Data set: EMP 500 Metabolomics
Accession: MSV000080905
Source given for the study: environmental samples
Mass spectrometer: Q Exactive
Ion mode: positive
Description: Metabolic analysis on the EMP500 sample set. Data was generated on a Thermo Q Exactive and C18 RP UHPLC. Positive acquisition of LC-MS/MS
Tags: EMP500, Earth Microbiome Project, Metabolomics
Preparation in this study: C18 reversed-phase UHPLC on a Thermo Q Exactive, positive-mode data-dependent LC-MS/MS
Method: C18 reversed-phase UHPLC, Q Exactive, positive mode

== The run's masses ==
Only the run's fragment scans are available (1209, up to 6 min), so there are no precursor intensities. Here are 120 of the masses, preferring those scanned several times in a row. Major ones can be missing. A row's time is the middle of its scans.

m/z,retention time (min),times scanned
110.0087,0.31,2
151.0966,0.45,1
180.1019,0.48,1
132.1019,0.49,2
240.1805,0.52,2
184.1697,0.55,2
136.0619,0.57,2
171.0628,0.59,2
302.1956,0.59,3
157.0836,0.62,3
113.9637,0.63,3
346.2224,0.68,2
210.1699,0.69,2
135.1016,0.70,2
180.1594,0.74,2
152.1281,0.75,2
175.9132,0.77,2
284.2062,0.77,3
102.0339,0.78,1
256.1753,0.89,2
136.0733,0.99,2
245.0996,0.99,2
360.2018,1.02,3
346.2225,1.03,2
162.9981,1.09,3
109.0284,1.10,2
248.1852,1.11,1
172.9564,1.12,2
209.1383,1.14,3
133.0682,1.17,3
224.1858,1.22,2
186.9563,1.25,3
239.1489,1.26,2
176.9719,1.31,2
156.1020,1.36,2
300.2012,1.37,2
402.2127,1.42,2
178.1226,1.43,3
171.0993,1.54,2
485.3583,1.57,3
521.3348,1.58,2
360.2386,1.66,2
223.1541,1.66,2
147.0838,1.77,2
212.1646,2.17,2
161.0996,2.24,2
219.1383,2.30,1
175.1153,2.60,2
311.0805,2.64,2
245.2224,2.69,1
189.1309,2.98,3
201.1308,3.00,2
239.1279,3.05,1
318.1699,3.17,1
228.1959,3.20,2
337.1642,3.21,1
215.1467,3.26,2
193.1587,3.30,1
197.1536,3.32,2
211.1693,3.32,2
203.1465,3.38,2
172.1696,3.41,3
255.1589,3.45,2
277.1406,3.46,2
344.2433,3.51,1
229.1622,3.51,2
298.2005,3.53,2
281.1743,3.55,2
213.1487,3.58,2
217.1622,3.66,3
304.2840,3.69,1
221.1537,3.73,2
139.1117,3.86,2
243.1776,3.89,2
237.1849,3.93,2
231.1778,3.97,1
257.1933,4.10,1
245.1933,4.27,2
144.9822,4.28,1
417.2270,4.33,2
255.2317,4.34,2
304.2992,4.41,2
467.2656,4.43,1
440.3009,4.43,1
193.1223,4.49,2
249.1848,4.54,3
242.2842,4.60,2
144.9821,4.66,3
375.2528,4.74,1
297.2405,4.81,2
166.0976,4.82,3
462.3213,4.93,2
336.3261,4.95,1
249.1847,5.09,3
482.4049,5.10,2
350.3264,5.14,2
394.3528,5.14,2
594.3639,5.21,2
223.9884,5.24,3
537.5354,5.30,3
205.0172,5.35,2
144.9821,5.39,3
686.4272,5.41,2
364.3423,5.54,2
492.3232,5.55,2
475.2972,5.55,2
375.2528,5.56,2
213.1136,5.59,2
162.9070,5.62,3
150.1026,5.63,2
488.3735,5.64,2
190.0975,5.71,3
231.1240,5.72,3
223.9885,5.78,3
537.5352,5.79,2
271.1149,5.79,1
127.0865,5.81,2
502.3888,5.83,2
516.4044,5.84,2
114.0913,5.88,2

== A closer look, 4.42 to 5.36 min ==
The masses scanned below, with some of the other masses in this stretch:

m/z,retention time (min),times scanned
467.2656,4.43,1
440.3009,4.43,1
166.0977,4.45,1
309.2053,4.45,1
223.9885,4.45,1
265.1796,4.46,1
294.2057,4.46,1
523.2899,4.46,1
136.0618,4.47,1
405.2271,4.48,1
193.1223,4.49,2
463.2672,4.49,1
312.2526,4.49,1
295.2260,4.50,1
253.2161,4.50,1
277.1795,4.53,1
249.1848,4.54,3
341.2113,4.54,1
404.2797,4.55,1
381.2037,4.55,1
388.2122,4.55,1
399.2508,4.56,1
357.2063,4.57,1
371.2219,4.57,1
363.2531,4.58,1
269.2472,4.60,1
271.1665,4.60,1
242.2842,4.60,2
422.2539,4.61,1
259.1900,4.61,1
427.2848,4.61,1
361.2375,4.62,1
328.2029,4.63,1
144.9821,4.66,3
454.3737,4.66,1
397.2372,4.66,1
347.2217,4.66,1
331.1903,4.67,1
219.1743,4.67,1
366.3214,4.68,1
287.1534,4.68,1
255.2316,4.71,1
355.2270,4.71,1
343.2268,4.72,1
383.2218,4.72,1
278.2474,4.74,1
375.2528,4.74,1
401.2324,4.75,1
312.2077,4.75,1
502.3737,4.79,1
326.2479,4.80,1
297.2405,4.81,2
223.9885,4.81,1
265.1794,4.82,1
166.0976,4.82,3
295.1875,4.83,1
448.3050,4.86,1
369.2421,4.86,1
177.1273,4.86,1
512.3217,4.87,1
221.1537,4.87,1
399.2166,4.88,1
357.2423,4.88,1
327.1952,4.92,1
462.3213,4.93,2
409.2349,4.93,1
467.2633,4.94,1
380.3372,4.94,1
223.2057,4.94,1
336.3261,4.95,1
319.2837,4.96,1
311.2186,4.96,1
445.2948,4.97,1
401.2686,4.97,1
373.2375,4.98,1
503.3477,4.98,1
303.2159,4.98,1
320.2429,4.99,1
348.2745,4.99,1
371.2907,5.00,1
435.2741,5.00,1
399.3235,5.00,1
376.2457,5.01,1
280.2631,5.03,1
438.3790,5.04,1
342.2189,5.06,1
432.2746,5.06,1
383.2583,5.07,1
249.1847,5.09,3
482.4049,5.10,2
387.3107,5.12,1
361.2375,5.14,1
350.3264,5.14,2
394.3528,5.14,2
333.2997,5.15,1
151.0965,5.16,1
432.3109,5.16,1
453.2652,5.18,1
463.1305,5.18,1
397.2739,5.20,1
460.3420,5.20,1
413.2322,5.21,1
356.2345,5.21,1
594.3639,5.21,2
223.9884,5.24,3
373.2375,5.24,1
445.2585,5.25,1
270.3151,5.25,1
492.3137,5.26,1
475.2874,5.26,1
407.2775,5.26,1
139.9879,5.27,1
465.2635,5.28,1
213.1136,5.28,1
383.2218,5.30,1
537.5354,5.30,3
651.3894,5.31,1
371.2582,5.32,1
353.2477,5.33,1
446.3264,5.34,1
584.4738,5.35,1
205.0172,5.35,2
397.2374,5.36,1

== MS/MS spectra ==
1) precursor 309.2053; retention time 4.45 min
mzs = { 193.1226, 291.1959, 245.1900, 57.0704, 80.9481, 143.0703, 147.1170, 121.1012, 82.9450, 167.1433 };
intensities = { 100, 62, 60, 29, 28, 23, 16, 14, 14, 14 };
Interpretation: The ion is C18H29O4+.
Annotated peaks:
  m/z 57.0704 C4H9+
  m/z 121.1012 C9H13+
  m/z 143.0703 C7H11O3+
  m/z 147.1170 C11H15+
  m/z 167.1433 C11H19O+
  m/z 193.1226 C12H17O2+
  m/z 245.1900 C17H25O+ loss of CH2O2 + H2O
  m/z 291.1959 C18H27O3+ loss of H2O

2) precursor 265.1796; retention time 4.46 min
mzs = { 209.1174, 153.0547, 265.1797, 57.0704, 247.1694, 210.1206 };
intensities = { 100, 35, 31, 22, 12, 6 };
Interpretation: The ion is C16H25O3+. Class: Benzene and substituted derivatives.
Annotated peaks:
  m/z 57.0704 C4H9+
  m/z 153.0547 C8H9O3+
  m/z 209.1174 C12H17O3+ loss of C4H8
  m/z 247.1694 C16H23O2+ loss of H2O
  m/z 265.1797 precursor

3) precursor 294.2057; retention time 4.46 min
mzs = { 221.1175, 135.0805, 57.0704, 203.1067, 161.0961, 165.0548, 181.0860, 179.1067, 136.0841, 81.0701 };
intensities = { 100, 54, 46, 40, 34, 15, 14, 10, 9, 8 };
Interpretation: C17H28NO3+; most likely C17H24O3 as [M+NH4]+. No structure assigned.
Annotated peaks:
  m/z 57.0704 C4H9+
  m/z 81.0701 C6H9+
  m/z 135.0805 C9H11O+
  m/z 161.0961 C11H13O+
  m/z 165.0548 C9H9O3+
  m/z 179.1067 C11H15O2+
  m/z 181.0860 C10H13O3+
  m/z 221.1175 C13H17O3+ loss of C4H11N

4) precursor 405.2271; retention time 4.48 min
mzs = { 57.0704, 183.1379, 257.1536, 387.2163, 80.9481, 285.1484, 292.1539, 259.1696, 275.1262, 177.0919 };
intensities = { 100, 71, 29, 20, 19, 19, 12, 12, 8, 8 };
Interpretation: Best ion formula, uncertain: C23H33O6+.
Annotated peaks:
  m/z 57.0704 C4H9+
  m/z 177.0919 C11H13O2+
  m/z 183.1379 C11H19O2+
  m/z 257.1536 C17H21O2+
  m/z 259.1696 C17H23O2+
  m/z 285.1484 C18H21O3+
  m/z 387.2163 C23H31O5+ loss of H2O

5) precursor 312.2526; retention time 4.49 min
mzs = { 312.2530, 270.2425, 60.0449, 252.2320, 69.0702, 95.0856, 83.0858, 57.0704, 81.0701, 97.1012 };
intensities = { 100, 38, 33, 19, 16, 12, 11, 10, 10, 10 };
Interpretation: The ion is C18H34NO3+.
Annotated peaks:
  m/z 57.0704 C4H9+
  m/z 60.0449 C2H6NO+
  m/z 69.0702 C5H9+
  m/z 81.0701 C6H9+
  m/z 83.0858 C6H11+
  m/z 95.0856 C7H11+
  m/z 97.1012 C7H13+
  m/z 252.2320 C16H30NO+ loss of C2H4O2
  m/z 270.2425 C16H32NO2+ loss of C2H2O
  m/z 312.2530 precursor

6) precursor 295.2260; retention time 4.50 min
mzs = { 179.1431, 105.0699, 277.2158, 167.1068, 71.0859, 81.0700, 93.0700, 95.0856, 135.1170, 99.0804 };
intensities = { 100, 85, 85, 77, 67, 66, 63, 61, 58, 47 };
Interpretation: C18H31O3+; most likely C18H30O3 as [M+H]+. No structure assigned.
Annotated peaks:
  m/z 71.0859 C5H11+
  m/z 81.0700 C6H9+
  m/z 93.0700 C7H9+
  m/z 95.0856 C7H11+
  m/z 99.0804 C6H11O+
  m/z 105.0699 C8H9+
  m/z 135.1170 C10H15+
  m/z 167.1068 C10H15O2+
  m/z 179.1431 C12H19O+
  m/z 277.2158 C18H29O2+ loss of H2O

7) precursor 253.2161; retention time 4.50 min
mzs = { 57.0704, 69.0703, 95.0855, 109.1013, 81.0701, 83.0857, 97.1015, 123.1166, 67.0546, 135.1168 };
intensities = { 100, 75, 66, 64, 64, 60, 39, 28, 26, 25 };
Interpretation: The ion is C16H29O2+. Class: Fatty Acyls.
Annotated peaks:
  m/z 57.0704 C4H9+
  m/z 67.0546 C5H7+
  m/z 69.0703 C5H9+
  m/z 81.0701 C6H9+
  m/z 83.0857 C6H11+
  m/z 95.0855 C7H11+
  m/z 97.1015 C7H13+
  m/z 109.1013 C8H13+
  m/z 123.1166 C9H15+
  m/z 135.1168 C10H15+

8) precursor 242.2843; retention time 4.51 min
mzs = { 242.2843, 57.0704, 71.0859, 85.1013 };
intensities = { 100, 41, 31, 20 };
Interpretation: The ion is C16H36N+. Class: Organonitrogen compounds.
Annotated peaks:
  m/z 57.0704 C4H9+
  m/z 71.0859 C5H11+
  m/z 85.1013 C6H13+
  m/z 242.2843 precursor

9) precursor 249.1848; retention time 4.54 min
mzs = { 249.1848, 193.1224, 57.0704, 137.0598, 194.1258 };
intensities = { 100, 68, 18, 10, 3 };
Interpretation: Likely 3',5'-Bis(tert-butyl)-4'-hydroxyacetophenone, CC(=O)c1cc(C(C)(C)C)c(O)c(C(C)(C)C)c1 (C16H24O2, [M+H]+).
Annotated peaks:
  m/z 57.0704 C4H9+ (piece *C(C)(C)C)
  m/z 137.0598 C8H9O2+
  m/z 193.1224 C12H17O2+ (piece *c1cc(C(C)=O)cc(C(C)(C)C)c1O)
  m/z 249.1848 precursor
Ranked candidates for C16H24O2 [M+H]+:
  3',5'-Bis(tert-butyl)-4'-hydroxyacetophenone, CC(=O)c1cc(C(C)(C)C)c(O)c(C(C)(C)C)c1 76%
  1-(3,5-ditert-butyl-2-hydroxyphenyl)ethanone, CC(=O)c1cc(C(C)(C)C)cc(C(C)(C)C)c1O 3%
  7-tert-butyl-2,2,8-trimethyl-3,4-dihydrochromen-6-ol, Cc1c2c(cc(O)c1C(C)(C)C)CCC(C)(C)O2 3%
  other 18%

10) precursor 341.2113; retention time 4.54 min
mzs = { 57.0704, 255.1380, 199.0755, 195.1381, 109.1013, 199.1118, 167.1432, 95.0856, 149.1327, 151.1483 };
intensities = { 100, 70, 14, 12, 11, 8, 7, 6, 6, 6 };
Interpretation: The ion is C22H29O3+.
Annotated peaks:
  m/z 57.0704 C4H9+
  m/z 95.0856 C7H11+
  m/z 109.1013 C8H13+
  m/z 149.1327 C11H17+
  m/z 151.1483 C11H19+
  m/z 167.1432 C11H19O+
  m/z 195.1381 C12H19O2+
  m/z 199.0755 C13H11O2+
  m/z 199.1118 C14H15O+
  m/z 255.1380 C17H19O2+ loss of C5H10O

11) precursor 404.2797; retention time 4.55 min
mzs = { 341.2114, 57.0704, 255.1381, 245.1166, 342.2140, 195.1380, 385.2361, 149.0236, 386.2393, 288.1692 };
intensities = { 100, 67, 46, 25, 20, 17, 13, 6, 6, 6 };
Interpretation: C24H38NO4+; most likely C24H34O4 as [M+NH4]+. No structure assigned.
Annotated peaks:
  m/z 57.0704 C4H9+
  m/z 149.0236 C8H5O3+
  m/z 195.1380 C12H19O2+
  m/z 245.1166 C15H17O3+
  m/z 341.2114 C22H29O3+

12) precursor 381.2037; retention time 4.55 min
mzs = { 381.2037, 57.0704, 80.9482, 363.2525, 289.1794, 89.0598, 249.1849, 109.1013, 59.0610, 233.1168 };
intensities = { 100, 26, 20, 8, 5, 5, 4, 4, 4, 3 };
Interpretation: Best ion formula, uncertain: C22H30NaO4+.
Annotated peaks:
  m/z 57.0704 C4H9+
  m/z 109.1013 C8H13+
  m/z 233.1168 C14H17O3+
  m/z 249.1849 C16H25O2+
  m/z 381.2037 precursor

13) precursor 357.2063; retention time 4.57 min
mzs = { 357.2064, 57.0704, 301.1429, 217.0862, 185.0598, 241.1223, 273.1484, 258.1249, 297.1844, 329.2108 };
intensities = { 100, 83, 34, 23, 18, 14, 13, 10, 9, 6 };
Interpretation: C22H29O4+; most likely C22H28O4 as [M+H]+. No structure assigned.
Annotated peaks:
  m/z 57.0704 C4H9+
  m/z 185.0598 C12H9O2+
  m/z 217.0862 C13H13O3+
  m/z 241.1223 C16H17O2+
  m/z 258.1249 C16H18O3+•
  m/z 273.1484 C17H21O3+ loss of C5H8O
  m/z 297.1844 C20H25O2+ loss of C2H4O2
  m/z 301.1429 C18H21O4+ loss of C4H8
  m/z 329.2108 C21H29O3+ loss of CO
  m/z 357.2064 precursor
Ranked candidates for C22H28O4 [M+H]+:
  COC1=CC(=C2C=C(OC)C=C(C(C)(C)C)C2=O)C(=O)C(C(C)(C)C)=C1 16%
  COC1=CC(=C2C=C(C(C)(C)C)C(=O)C(C(C)(C)C)=C2)C=C(OC)C1=O 11%
  COC1=CC(=C2C=C(C(C)(C)C)C(=O)C(C(C)(C)C)=C2)C(=O)C(OC)=C1 4%
  other 69%

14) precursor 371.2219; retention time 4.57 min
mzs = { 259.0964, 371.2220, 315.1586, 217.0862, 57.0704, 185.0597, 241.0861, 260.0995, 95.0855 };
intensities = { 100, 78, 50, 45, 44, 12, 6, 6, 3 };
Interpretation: The ion is C23H31O4+.
Annotated peaks:
  m/z 57.0704 C4H9+
  m/z 185.0597 C12H9O2+
  m/z 217.0862 C13H13O3+
  m/z 241.0861 C15H13O3+
  m/z 259.0964 C15H15O4+
  m/z 315.1586 C19H23O4+ loss of C4H8
  m/z 371.2220 precursor

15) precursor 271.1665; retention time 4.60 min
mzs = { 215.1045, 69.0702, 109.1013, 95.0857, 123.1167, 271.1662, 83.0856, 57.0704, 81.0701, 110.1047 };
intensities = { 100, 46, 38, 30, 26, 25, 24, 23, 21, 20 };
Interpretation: Appears at about the same time as scan 9, and together they fit one molecule, C16H24O2, as [M+H]+ there and [M+Na]+ here. The ion is then C16H24NaO2+.
Annotated peaks:
  m/z 57.0704 C4H9+
  m/z 69.0702 C5H9+
  m/z 81.0701 C6H9+
  m/z 83.0856 C6H11+
  m/z 95.0857 C7H11+
  m/z 109.1013 C8H13+
  m/z 123.1167 C9H15+
  m/z 215.1045 C12H16NaO2+ loss of C4H8
  m/z 271.1662 precursor

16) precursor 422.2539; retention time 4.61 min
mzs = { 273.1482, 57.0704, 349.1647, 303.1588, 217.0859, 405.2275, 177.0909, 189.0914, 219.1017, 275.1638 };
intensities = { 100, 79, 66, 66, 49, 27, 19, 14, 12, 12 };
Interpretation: C23H36NO6+; most likely C23H32O6 as [M+NH4]+. No structure assigned.
Annotated peaks:
  m/z 57.0704 C4H9+
  m/z 177.0909 C11H13O2+
  m/z 189.0914 C12H13O2+
  m/z 217.0859 C13H13O3+
  m/z 219.1017 C13H15O3+
  m/z 273.1482 C17H21O3+
  m/z 275.1638 C17H23O3+
  m/z 303.1588 C18H23O4+
  m/z 349.1647 C19H25O6+ loss of C4H11N
  m/z 405.2275 C23H33O6+ loss of NH3

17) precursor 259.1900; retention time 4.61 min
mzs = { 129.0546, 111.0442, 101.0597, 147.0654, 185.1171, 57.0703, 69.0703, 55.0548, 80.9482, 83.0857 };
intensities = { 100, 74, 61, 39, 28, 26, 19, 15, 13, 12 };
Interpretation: [M+H]+ of C14H26O4; probably Mono(2-ethylhexyl) adipate, CCCCC(CC)COC(=O)CCCCC(=O)O or a near isomer. Class: Fatty Acyls.
Annotated peaks:
  m/z 55.0548 C4H7+
  m/z 57.0703 C4H9+
  m/z 69.0703 C5H9+
  m/z 83.0857 C6H11+
  m/z 101.0597 C5H9O2+
  m/z 111.0442 C6H7O2+
  m/z 129.0546 C6H9O3+
  m/z 147.0654 C6H11O4+
  m/z 185.1171 C10H17O3+ loss of C4H10O
Ranked candidates for C14H26O4 [M+H]+:
  Mono(2-ethylhexyl) adipate, CCCCC(CC)COC(=O)CCCCC(=O)O 19%
  Diisobutyl adipate, CC(C)COC(=O)CCCCC(=O)OCC(C)C 4%
  other 77%

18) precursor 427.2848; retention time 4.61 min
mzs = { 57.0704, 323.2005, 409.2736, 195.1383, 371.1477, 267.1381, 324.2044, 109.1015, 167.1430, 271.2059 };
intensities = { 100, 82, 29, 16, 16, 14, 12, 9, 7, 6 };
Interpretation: Best ion formula, uncertain: C27H39O4+.
Annotated peaks:
  m/z 57.0704 C4H9+
  m/z 109.1015 C8H13+
  m/z 167.1430 C11H19O+
  m/z 195.1383 C12H19O2+
  m/z 267.1381 C18H19O2+
  m/z 271.2059 C19H27O+
  m/z 323.2005 C22H27O2+
  m/z 409.2736 C27H37O3+ loss of H2O

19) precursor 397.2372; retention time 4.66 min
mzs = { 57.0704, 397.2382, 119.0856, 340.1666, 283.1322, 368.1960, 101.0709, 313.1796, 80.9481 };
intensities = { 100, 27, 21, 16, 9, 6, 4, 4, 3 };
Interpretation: Best ion formula, uncertain: C25H33O4+.
Annotated peaks:
  m/z 57.0704 C4H9+
  m/z 119.0856 C9H11+
  m/z 283.1322 C18H19O3+
  m/z 340.1666 C21H24O4+•
  m/z 397.2382 precursor

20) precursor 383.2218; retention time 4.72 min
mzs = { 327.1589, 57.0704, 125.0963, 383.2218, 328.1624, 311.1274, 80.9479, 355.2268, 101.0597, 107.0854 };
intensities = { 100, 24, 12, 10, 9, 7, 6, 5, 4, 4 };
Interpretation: Best ion formula, uncertain: C24H31O4+.
Annotated peaks:
  m/z 57.0704 C4H9+
  m/z 101.0597 C5H9O2+
  m/z 125.0963 C8H13O+
  m/z 311.1274 C19H19O4+ loss of C5H12
  m/z 327.1589 C20H23O4+ loss of C4H8
  m/z 355.2268 C23H31O3+ loss of CO
  m/z 383.2218 precursor

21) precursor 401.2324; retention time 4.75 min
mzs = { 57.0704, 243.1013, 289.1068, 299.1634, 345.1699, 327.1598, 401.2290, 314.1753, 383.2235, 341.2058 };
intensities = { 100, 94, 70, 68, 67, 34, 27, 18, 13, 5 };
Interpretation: The ion is C24H33O5+.
Annotated peaks:
  m/z 57.0704 C4H9+
  m/z 243.1013 C15H15O3+
  m/z 289.1068 C16H17O5+
  m/z 299.1634 C19H23O3+
  m/z 327.1598 C20H23O4+ loss of C4H10O
  m/z 345.1699 C20H25O5+ loss of C4H8
  m/z 383.2235 C24H31O4+ loss of H2O
  m/z 401.2290 precursor

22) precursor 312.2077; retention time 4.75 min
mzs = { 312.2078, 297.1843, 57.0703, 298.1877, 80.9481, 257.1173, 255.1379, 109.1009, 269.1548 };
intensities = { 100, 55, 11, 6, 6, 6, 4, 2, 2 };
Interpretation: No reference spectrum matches. Formula candidates: C19H26N3O+, score 0.31. Low-mass fragments fit 57.0703 C4H9+.

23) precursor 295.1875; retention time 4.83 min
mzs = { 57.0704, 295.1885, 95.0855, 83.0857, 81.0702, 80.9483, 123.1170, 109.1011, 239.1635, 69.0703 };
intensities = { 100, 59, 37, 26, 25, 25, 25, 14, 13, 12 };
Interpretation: C15H28NaO4+; most likely C15H28O4 as [M+Na]+. No structure assigned. Another ion of the same compound would help confirm this.
Annotated peaks:
  m/z 57.0704 C4H9+
  m/z 69.0703 C5H9+
  m/z 81.0702 C6H9+
  m/z 83.0857 C6H11+
  m/z 95.0855 C7H11+
  m/z 109.1011 C8H13+
  m/z 123.1170 C9H15+
  m/z 239.1635 C14H23O3+
  m/z 295.1885 precursor

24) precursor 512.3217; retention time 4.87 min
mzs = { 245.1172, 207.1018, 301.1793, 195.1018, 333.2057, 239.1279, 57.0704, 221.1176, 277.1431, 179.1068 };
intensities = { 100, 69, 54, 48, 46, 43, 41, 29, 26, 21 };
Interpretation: C27H46NO8+; most likely C27H42O8 as [M+NH4]+. No structure assigned.
Annotated peaks:
  m/z 57.0704 C4H9+
  m/z 179.1068 C11H15O2+
  m/z 195.1018 C11H15O3+
  m/z 207.1018 C12H15O3+
  m/z 221.1176 C13H17O3+
  m/z 239.1279 C13H19O4+
  m/z 245.1172 C15H17O3+
  m/z 277.1431 C16H21O4+
  m/z 333.2057 C20H29O4+

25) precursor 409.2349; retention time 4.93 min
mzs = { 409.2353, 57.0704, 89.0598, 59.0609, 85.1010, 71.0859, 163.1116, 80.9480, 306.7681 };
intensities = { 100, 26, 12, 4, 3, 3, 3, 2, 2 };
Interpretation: Best ion formula, uncertain: C24H34NaO4+. Another ion of the same compound would help confirm this.
Annotated peaks:
  m/z 57.0704 C4H9+
  m/z 71.0859 C5H11+
  m/z 85.1010 C6H13+
  m/z 163.1116 C11H15O+
  m/z 409.2353 precursor

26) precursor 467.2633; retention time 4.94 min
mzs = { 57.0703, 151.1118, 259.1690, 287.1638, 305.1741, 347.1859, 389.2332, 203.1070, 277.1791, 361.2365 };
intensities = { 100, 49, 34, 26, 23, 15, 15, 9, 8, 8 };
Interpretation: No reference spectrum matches. Formula: undetermined. Low-mass fragments fit 57.0703 C4H9+.

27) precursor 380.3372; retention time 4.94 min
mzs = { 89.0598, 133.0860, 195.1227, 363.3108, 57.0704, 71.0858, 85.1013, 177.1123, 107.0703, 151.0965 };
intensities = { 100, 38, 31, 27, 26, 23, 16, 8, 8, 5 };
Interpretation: [M+NH4]+ of C20H42O5; probably 3,6,9,12-Tetraoxatetracosan-1-ol, CCCCCCCCCCCCOCCOCCOCCOCCO or a near isomer. Class: Organooxygen compounds.
Annotated peaks:
  m/z 57.0704 C4H9+
  m/z 71.0858 C5H11+
  m/z 85.1013 C6H13+
  m/z 107.0703 C4H11O3+
  m/z 151.0965 C6H15O4+
  m/z 195.1227 C8H19O5+
  m/z 363.3108 C20H43O5+ loss of NH3

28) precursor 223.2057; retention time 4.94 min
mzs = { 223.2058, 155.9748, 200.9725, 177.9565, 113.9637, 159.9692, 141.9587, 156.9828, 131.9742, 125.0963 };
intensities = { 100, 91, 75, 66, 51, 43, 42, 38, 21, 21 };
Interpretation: C15H27O+; most likely C15H26O as [M+H]+. No structure assigned. Some main peaks are unassigned, so the spectrum may be mixed.

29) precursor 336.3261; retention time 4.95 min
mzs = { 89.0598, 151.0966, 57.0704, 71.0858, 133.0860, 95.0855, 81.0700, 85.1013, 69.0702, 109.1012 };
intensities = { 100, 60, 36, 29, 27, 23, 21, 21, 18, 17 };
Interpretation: Best ion formula, uncertain: C22H42NO+. This scan alone may not settle the call.
Annotated peaks:
  m/z 57.0704 C4H9+
  m/z 69.0702 C5H9+
  m/z 71.0858 C5H11+
  m/z 81.0700 C6H9+
  m/z 85.1013 C6H13+
  m/z 95.0855 C7H11+
  m/z 109.1012 C8H13+

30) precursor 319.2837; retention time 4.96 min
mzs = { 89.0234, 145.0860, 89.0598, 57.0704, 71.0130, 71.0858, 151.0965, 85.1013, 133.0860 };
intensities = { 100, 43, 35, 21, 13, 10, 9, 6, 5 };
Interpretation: Tentatively Triethylene Glycol Monododecyl Ether, CCCCCCCCCCCCOCCOCCOCCO or a related isomer (C18H38O4, [M+H]+).
Annotated peaks:
  m/z 57.0704 C4H9+
  m/z 71.0130 C3H3O2+
  m/z 71.0858 C5H11+
  m/z 85.1013 C6H13+
  m/z 89.0234 C3H5O3+
  m/z 145.0860 C7H13O3+
  m/z 151.0965 C6H15O4+

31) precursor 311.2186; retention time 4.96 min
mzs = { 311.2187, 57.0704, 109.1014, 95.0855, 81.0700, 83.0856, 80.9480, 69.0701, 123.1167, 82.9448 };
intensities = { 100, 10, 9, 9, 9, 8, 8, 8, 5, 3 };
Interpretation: Best ion formula, uncertain: C16H32NaO4+.
Annotated peaks:
  m/z 57.0704 C4H9+
  m/z 69.0701 C5H9+
  m/z 81.0700 C6H9+
  m/z 83.0856 C6H11+
  m/z 95.0855 C7H11+
  m/z 109.1014 C8H13+
  m/z 123.1167 C9H15+
  m/z 311.2187 precursor

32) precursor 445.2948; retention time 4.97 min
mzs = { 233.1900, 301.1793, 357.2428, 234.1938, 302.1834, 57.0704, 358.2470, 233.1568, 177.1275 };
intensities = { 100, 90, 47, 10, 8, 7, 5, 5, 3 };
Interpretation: C27H41O5+; most likely C27H40O5 as [M+H]+. No structure assigned. This scan alone may not settle the call.
Annotated peaks:
  m/z 57.0704 C4H9+
  m/z 233.1900 C16H25O+
  m/z 301.1793 C19H25O3+
  m/z 357.2428 C23H33O3+ loss of C4H8O2
Ranked candidates for C27H40O5 [M+H]+:
  CC(C)CC=CC(C)C1CCC2C(=CC(=O)OC3(C)CCC(O)CC3=O)C(=O)CCC21C 31%
  other 69%

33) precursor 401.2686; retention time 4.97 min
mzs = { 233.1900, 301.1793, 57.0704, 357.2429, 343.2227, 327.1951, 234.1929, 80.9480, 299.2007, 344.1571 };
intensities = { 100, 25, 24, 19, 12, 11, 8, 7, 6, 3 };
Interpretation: C25H37O4+; most likely C25H36O4 as [M+H]+. No structure assigned.
Annotated peaks:
  m/z 57.0704 C4H9+
  m/z 233.1900 C16H25O+
  m/z 299.2007 C20H27O2+
  m/z 301.1793 C19H25O3+
  m/z 327.1951 C21H27O3+ loss of C4H10O
  m/z 357.2429 C23H33O3+ loss of C2H4O

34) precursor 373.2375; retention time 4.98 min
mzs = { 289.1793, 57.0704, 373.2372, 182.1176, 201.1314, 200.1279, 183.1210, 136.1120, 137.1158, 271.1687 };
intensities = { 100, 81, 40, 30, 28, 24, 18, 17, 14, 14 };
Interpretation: C23H33O4+; most likely C23H32O4 as [M+H]+. No structure assigned.
Annotated peaks:
  m/z 57.0704 C4H9+
  m/z 271.1687 C18H23O2+
  m/z 289.1793 C18H25O3+ loss of C5H8O
  m/z 373.2372 precursor
Ranked candidates for C23H32O4 [M+H]+:
  CCCCC(=O)Oc1cc(O)cc2c1C1CCC3(C)C(O)CCC3C1CC2 14%
  CCC(C)C(=O)C1=C(O)C2(CC=C(C)C)CC3C(C)(C)CCC3(C1=O)C2=O 8%
  CC(C)=CCC12CC3C(C)(C)CCC3(C(=O)C(C(=O)CC(C)C)=C1O)C2=O 6%
  CC(C)(C)C(=O)Oc1cc(O)cc2c1C1CCC3(C)C(O)CCC3C1CC2 5%
  CC(C)CC(=O)Oc1cc(O)cc2c1C1CCC3(C)C(O)CCC3C1CC2 5%
  other 62%

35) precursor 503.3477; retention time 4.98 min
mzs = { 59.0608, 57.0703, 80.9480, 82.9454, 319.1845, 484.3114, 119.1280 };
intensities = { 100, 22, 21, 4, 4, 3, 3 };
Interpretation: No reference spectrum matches. Formula: undetermined. Low-mass fragments fit 59.0608 C2H7N2+, 57.0703 C4H9+.

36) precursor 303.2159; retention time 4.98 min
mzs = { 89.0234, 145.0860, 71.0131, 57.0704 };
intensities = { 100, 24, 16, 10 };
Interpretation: [M+H]+ of C16H30O5; best candidate, uncertain: dibutyl 2-butoxybutanedioate, CCCCOC(=O)CC(OCCCC)C(=O)OCCCC.
Annotated peaks:
  m/z 57.0704 C4H9+
  m/z 71.0131 C3H3O2+
  m/z 89.0234 C3H5O3+
  m/z 145.0860 C7H13O3+
Ranked candidates for C16H30O5 [M+H]+:
  dibutyl 2-butoxybutanedioate, CCCCOC(=O)CC(OCCCC)C(=O)OCCCC 60%
  bis(2-methylpropyl) 2-(2-methylpropoxy)butanedioate, CC(C)COC(=O)CC(OCC(C)C)C(=O)OCC(C)C 9%
  other 31%

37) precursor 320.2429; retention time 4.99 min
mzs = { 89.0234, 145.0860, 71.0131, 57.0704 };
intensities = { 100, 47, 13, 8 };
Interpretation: Appears at about the same time as scan 36, and together they fit one molecule, C16H30O5, as [M+H]+ there and [M+NH4]+ here. [M+NH4]+ of C16H30O5; best candidate, uncertain: dibutyl 2-butoxybutanedioate, CCCCOC(=O)CC(OCCCC)C(=O)OCCCC.
Annotated peaks:
  m/z 57.0704 C4H9+
  m/z 71.0131 C3H3O2+
  m/z 89.0234 C3H5O3+
  m/z 145.0860 C7H13O3+
Ranked candidates for C16H30O5 [M+NH4]+:
  dibutyl 2-butoxybutanedioate, CCCCOC(=O)CC(OCCCC)C(=O)OCCCC 55%
  bis(2-methylpropyl) 2-(2-methylpropoxy)butanedioate, CC(C)COC(=O)CC(OCC(C)C)C(=O)OCC(C)C 15%
  bis(2-methylpropyl) 2-butoxybutanedioate, CCCCOC(CC(=O)OCC(C)C)C(=O)OCC(C)C 4%
  other 26%

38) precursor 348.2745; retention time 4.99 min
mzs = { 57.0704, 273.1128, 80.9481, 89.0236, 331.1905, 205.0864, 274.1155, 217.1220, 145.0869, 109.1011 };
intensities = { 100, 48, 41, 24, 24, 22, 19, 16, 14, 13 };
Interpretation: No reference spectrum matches. Formula: undetermined. Low-mass fragments fit 145.0869 C7H13O3+, 109.1011 C8H13+, 89.0236 C3H5O3+, 57.0704 C4H9+.

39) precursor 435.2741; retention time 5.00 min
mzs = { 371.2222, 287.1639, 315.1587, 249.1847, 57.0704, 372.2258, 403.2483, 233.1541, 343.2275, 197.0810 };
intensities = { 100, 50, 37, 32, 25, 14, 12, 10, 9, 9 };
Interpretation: C25H39O6+; most likely C25H38O6 as [M+H]+. No structure assigned.
Annotated peaks:
  m/z 57.0704 C4H9+
  m/z 197.0810 C10H13O4+
  m/z 233.1541 C15H21O2+
  m/z 249.1847 C16H25O2+
  m/z 287.1639 C18H23O3+
  m/z 343.2275 C22H31O3+ loss of C3H8O3
  m/z 371.2222 C23H31O4+
  m/z 403.2483 C24H35O5+ loss of CH4O

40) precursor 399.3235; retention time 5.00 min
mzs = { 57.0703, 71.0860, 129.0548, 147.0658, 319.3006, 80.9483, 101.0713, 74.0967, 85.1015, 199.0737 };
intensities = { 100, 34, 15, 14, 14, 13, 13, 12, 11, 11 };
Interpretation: Best ion formula, uncertain: C27H43O2+. The call may need more than this one scan.
Annotated peaks:
  m/z 57.0703 C4H9+
  m/z 71.0860 C5H11+
  m/z 85.1015 C6H13+
  m/z 319.3006 C22H39O+ loss of C5H4O

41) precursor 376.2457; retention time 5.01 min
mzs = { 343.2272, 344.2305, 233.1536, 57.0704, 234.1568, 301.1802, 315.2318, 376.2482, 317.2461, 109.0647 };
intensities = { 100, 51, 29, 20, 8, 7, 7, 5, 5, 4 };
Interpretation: The ion is C20H35NNaO4+. Another ion of the same compound would help confirm this.

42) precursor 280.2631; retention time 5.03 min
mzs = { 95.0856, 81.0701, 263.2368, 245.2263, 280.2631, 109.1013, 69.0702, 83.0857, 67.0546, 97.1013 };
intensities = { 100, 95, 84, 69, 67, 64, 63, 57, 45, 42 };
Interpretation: The ion is C18H34NO+. Class: Fatty Acyls.
Annotated peaks:
  m/z 67.0546 C5H7+
  m/z 69.0702 C5H9+
  m/z 81.0701 C6H9+
  m/z 83.0857 C6H11+
  m/z 95.0856 C7H11+
  m/z 97.1013 C7H13+
  m/z 109.1013 C8H13+
  m/z 245.2263 C18H29+ loss of H2O + NH3
  m/z 263.2368 C18H31O+ loss of NH3
  m/z 280.2631 precursor

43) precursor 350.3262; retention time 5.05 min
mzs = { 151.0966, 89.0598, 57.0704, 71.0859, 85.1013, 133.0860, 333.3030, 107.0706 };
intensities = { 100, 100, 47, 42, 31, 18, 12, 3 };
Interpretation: Tentatively 2-[2-(2-tridecoxyethoxy)ethoxy]ethanol, CCCCCCCCCCCCCOCCOCCOCCO or a related isomer (C19H40O4, [M+NH4]+). Class: Organooxygen compounds.
Annotated peaks:
  m/z 57.0704 C4H9+
  m/z 71.0859 C5H11+
  m/z 85.1013 C6H13+
  m/z 151.0966 C6H15O4+

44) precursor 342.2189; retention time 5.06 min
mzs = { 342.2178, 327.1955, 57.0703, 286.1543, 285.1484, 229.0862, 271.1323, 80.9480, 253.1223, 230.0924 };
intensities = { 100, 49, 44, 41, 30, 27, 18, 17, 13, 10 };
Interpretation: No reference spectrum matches. Formula: undetermined. Low-mass fragments fit 57.0703 C4H9+.

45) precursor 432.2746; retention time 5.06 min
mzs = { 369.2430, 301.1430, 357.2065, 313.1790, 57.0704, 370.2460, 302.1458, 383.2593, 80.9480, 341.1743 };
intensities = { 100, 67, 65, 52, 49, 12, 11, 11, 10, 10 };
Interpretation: Best ion formula, uncertain: C25H38NO5+.
Annotated peaks:
  m/z 57.0704 C4H9+
  m/z 301.1430 C18H21O4+
  m/z 313.1790 C20H25O3+
  m/z 357.2065 C22H29O4+ loss of C3H9NO
  m/z 369.2430 C24H33O3+ loss of CH5NO2

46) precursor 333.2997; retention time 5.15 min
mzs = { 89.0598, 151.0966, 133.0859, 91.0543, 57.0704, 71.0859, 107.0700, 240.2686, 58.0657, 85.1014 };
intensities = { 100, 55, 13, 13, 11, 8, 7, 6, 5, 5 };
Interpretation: Appears at about the same time as scan 43, and together they fit one molecule, C19H40O4, as [M+NH4]+ there and [M+H]+ here. Tentatively 2-[2-(2-tridecoxyethoxy)ethoxy]ethanol, CCCCCCCCCCCCCOCCOCCOCCO or a related isomer (C19H40O4, [M+H]+). Class: Organooxygen compounds.
Annotated peaks:
  m/z 57.0704 C4H9+
  m/z 71.0859 C5H11+
  m/z 85.1014 C6H13+
  m/z 91.0543 C7H7+
  m/z 107.0700 C4H11O3+
  m/z 151.0966 C6H15O4+

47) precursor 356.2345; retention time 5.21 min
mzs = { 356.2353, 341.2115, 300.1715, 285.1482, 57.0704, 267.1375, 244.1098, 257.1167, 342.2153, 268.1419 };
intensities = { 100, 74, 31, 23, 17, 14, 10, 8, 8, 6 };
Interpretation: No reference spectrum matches. Formula: undetermined. Losses from the precursor: C4H8 to 300.1715. Low-mass fragments fit 57.0704 C4H9+.

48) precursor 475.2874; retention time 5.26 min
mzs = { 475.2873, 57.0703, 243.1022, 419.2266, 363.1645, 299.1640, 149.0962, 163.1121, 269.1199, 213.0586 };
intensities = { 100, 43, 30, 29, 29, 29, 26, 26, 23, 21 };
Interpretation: Best ion formula, uncertain: C28H43O4S+.
Annotated peaks:
  m/z 57.0703 C4H9+
  m/z 149.0962 C10H13O+
  m/z 163.1121 C11H15O+
  m/z 213.0586 C10H13O3S+
  m/z 243.1022 C15H15O3+
  m/z 269.1199 C14H21O3S+
  m/z 299.1640 C19H23O3+
  m/z 363.1645 C20H27O4S+
  m/z 419.2266 C24H35O4S+ loss of C4H8
  m/z 475.2873 precursor
Ranked candidates for C28H42O4S [M+H]+:
  CC(C)(C)CC(C)(C)c1ccc(O)c(S(=O)(=O)c2cc(C(C)(C)CC(C)(C)C)ccc2O)c1 17%
  CC(C)(C)c1cc(S(=O)(=O)c2cc(C(C)(C)C)c(O)c(C(C)(C)C)c2)cc(C(C)(C)C)c1O 15%
  CC(C)(C)c1cc(C(C)(C)C)c(O)c(S(=O)(=O)c2cc(C(C)(C)C)cc(C(C)(C)C)c2O)c1 8%
  CC(C)(C)c1cc(S(=O)(=O)c2cc(C(C)(C)C)c(O)cc2C(C)(C)C)c(C(C)(C)C)cc1O 5%
  other 55%

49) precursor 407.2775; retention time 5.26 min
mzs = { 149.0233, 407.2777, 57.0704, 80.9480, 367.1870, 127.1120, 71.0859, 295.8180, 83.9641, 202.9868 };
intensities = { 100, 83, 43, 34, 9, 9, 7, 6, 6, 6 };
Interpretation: Best ion formula, uncertain: C22H40NaO5+. Another ion of the same compound would help confirm this.

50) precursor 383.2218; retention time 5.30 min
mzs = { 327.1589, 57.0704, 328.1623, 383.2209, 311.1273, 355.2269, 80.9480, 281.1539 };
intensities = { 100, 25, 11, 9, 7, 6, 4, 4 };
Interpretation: Best ion formula, uncertain: C24H31O4+.
Annotated peaks:
  m/z 57.0704 C4H9+
  m/z 311.1273 C19H19O4+ loss of C5H12
  m/z 327.1589 C20H23O4+ loss of C4H8
  m/z 355.2269 C23H31O3+ loss of CO
  m/z 383.2209 precursor

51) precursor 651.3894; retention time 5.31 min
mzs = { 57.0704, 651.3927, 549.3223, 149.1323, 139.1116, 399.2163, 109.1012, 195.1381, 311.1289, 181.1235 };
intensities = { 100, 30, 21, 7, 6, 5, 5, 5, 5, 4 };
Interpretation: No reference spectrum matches. Formula candidates: C39H55O8+, score 0.56. If right, neutral C39H54O8, [M+H]+. Under C39H55O8+: assigned ions: 549.3223 C34H45O6+, 399.2163 C24H31O5+, 311.1289 C19H19O4+, 195.1381 C12H19O2+, 181.1235 C11H17O2+, 149.1323 C11H17+, 139.1116 C9H15O+, 109.1012 C8H13+, 57.0704 C4H9+.

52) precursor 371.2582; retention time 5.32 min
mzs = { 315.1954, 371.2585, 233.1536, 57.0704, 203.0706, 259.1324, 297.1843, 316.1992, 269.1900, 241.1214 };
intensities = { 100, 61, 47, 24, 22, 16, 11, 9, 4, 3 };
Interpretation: C24H35O3+; most likely C24H34O3 as [M+H]+. No structure assigned.
Annotated peaks:
  m/z 57.0704 C4H9+
  m/z 203.0706 C12H11O3+
  m/z 233.1536 C15H21O2+
  m/z 259.1324 C16H19O3+
  m/z 297.1843 C20H25O2+ loss of C4H10O
  m/z 315.1954 C20H27O3+ loss of C4H8
  m/z 371.2585 precursor

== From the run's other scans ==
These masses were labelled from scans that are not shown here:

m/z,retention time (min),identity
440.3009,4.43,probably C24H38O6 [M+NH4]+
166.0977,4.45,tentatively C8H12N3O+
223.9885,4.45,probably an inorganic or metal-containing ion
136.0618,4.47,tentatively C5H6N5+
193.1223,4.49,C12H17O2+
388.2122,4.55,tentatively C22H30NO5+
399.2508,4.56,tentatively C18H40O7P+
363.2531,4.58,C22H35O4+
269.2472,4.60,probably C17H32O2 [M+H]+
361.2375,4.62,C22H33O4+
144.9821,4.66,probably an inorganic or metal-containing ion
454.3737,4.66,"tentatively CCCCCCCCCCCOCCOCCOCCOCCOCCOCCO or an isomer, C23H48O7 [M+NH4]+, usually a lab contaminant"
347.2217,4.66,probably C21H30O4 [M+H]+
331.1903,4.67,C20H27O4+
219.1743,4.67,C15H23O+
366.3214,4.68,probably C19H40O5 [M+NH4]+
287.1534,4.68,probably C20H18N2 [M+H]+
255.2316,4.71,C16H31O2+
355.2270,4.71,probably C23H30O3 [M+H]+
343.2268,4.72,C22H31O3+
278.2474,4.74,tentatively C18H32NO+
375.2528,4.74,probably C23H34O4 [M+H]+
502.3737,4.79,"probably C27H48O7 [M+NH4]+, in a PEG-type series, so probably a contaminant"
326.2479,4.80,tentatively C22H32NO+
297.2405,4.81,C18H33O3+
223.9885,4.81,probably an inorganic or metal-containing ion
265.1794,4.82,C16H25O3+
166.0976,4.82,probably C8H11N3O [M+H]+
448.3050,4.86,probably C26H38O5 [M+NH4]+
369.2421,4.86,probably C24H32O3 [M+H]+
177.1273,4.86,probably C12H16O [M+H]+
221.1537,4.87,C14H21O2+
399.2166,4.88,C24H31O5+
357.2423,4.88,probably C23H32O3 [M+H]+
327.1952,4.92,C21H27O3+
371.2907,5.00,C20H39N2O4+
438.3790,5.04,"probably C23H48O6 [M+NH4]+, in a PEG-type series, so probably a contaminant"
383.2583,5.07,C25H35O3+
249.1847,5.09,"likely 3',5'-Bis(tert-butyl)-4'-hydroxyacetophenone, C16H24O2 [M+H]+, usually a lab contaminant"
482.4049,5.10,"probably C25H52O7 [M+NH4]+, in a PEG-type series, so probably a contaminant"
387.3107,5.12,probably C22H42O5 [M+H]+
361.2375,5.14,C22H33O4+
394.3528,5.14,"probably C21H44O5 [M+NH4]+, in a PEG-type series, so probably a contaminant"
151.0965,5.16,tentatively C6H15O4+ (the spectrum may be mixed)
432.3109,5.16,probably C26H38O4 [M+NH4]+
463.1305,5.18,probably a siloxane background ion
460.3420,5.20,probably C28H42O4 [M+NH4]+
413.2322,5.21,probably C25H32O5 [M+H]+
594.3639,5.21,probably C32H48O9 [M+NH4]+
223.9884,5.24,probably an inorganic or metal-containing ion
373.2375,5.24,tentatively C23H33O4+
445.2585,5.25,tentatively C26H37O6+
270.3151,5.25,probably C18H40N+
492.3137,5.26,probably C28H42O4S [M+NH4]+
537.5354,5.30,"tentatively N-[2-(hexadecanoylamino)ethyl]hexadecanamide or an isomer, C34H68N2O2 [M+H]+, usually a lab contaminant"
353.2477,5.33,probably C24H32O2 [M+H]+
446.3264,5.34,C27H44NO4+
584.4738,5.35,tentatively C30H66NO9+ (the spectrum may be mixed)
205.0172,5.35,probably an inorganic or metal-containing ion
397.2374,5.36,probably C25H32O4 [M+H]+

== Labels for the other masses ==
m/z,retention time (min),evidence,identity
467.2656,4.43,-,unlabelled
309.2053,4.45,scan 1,C18H29O4+
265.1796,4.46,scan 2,C16H25O3+
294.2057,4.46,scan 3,probably C17H24O3 [M+NH4]+
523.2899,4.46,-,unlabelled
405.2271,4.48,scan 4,tentatively C23H33O6+
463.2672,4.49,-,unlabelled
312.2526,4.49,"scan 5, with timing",probably [M+NH4]+ of the molecule that gives 295.2260 (C18H30O3)
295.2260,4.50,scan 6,probably C18H30O3 [M+H]+
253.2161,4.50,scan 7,C16H29O2+
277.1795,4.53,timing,probably [M+H]+ of the molecule that gives 294.2057 (C17H24O3)
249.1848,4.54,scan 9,"likely 3',5'-Bis(tert-butyl)-4'-hydroxyacetophenone, C16H24O2 [M+H]+, usually a lab contaminant"
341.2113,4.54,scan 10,C22H29O3+
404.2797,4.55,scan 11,probably C24H34O4 [M+NH4]+
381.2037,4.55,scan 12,tentatively C22H30NaO4+
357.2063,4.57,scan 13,probably C22H28O4 [M+H]+
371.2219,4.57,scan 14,C23H31O4+
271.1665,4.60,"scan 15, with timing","probably [M+Na]+ of the molecule that gives 249.1848 (likely 3',5'-Bis(tert-butyl)-4'-hydroxyacetophenone), usually a lab contaminant"
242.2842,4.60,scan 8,C16H36N+
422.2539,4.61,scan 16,probably C23H32O6 [M+NH4]+
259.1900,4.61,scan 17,"likely Mono(2-ethylhexyl) adipate or an isomer, C14H26O4 [M+H]+, usually a lab contaminant"
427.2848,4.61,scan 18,tentatively C27H39O4+
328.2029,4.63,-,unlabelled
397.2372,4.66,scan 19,tentatively C25H33O4+
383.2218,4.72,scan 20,tentatively C24H31O4+
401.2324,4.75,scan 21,C24H33O5+
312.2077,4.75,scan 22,unlabelled
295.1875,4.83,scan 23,probably C15H28O4 [M+Na]+
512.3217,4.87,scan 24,probably C27H42O8 [M+NH4]+
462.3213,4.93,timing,probably [M+NH4]+ of the molecule that gives 445.2948 (C27H40O5)
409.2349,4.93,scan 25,tentatively C24H34NaO4+
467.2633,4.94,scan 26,unlabelled
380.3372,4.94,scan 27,"likely 3,6,9,12-Tetraoxatetracosan-1-ol or an isomer, C20H42O5 [M+NH4]+, usually a lab contaminant"
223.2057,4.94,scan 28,probably C15H26O [M+H]+ (the spectrum may be mixed)
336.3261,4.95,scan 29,tentatively C22H42NO+
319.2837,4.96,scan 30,"tentatively Triethylene Glycol Monododecyl Ether or an isomer, C18H38O4 [M+H]+, usually a lab contaminant"
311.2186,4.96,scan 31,tentatively C16H32NaO4+
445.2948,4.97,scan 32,probably C27H40O5 [M+H]+
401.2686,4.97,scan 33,probably C25H36O4 [M+H]+
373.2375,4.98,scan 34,probably C23H32O4 [M+H]+
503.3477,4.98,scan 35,unlabelled
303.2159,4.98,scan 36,"tentatively dibutyl 2-butoxybutanedioate, C16H30O5 [M+H]+, usually a lab contaminant"
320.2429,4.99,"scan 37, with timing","probably [M+NH4]+ of the molecule that gives 303.2159 (tentatively dibutyl 2-butoxybutanedioate), usually a lab contaminant"
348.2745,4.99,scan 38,unlabelled
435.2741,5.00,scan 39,probably C25H38O6 [M+H]+
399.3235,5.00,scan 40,tentatively C27H43O2+
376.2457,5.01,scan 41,probably C20H35NNaO4+
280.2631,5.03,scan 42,C18H34NO+
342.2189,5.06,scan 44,unlabelled
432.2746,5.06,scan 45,tentatively C25H38NO5+
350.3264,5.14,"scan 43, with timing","probably [M+NH4]+ of the molecule that gives 333.2997 (tentatively 2-[2-(2-tridecoxyethoxy)ethoxy]ethanol or an isomer), usually a lab contaminant"
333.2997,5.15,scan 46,"tentatively 2-[2-(2-tridecoxyethoxy)ethoxy]ethanol or an isomer, C19H40O4 [M+H]+, usually a lab contaminant"
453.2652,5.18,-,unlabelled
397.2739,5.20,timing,probably [M+H-H2O]+ of the molecule that gives 432.3109 (C26H38O4)
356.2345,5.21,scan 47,unlabelled
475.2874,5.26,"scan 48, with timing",probably [M+H]+ of the molecule that gives 492.3137 (C28H42O4S)
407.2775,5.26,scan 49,tentatively C22H40NaO5+
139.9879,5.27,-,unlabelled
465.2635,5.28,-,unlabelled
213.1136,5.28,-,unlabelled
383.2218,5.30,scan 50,tentatively C24H31O4+
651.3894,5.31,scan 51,unlabelled
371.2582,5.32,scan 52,probably C24H34O3 [M+H]+

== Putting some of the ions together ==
- At 4.46 min, 2 masses probably come from one molecule, C17H24O3: 294.2057 [M+NH4]+ and 277.1795 [M+H]+.
- At 4.50 min, 2 masses probably come from one molecule, C18H30O3: 295.2260 [M+H]+ and 312.2526 [M+NH4]+.
- At 4.54 min, 2 masses probably come from one molecule, likely 3',5'-Bis(tert-butyl)-4'-hydroxyacetophenone (C16H24O2), usually a lab contaminant: 249.1848 [M+H]+ and 271.1665 [M+Na]+.
- At 4.97 min, 2 masses probably come from one molecule, C27H40O5: 445.2948 [M+H]+ and 462.3213 [M+NH4]+.
- At 4.98 min, 2 masses probably come from one molecule, tentatively dibutyl 2-butoxybutanedioate (C16H30O5), usually a lab contaminant: 303.2159 [M+H]+ and 320.2429 [M+NH4]+.
- At 5.15 min, 2 masses probably come from one molecule, tentatively 2-[2-(2-tridecoxyethoxy)ethoxy]ethanol or an isomer (C19H40O4), usually a lab contaminant: 333.2997 [M+H]+ and 350.3264 [M+NH4]+.
- At 5.16 min, 2 masses probably come from one molecule, C26H38O4: 432.3109 [M+NH4]+ and 397.2739 [M+H-H2O]+.
- At 5.26 min, 2 masses probably come from one molecule, C28H42O4S: 492.3137 [M+NH4]+ and 475.2874 [M+H]+.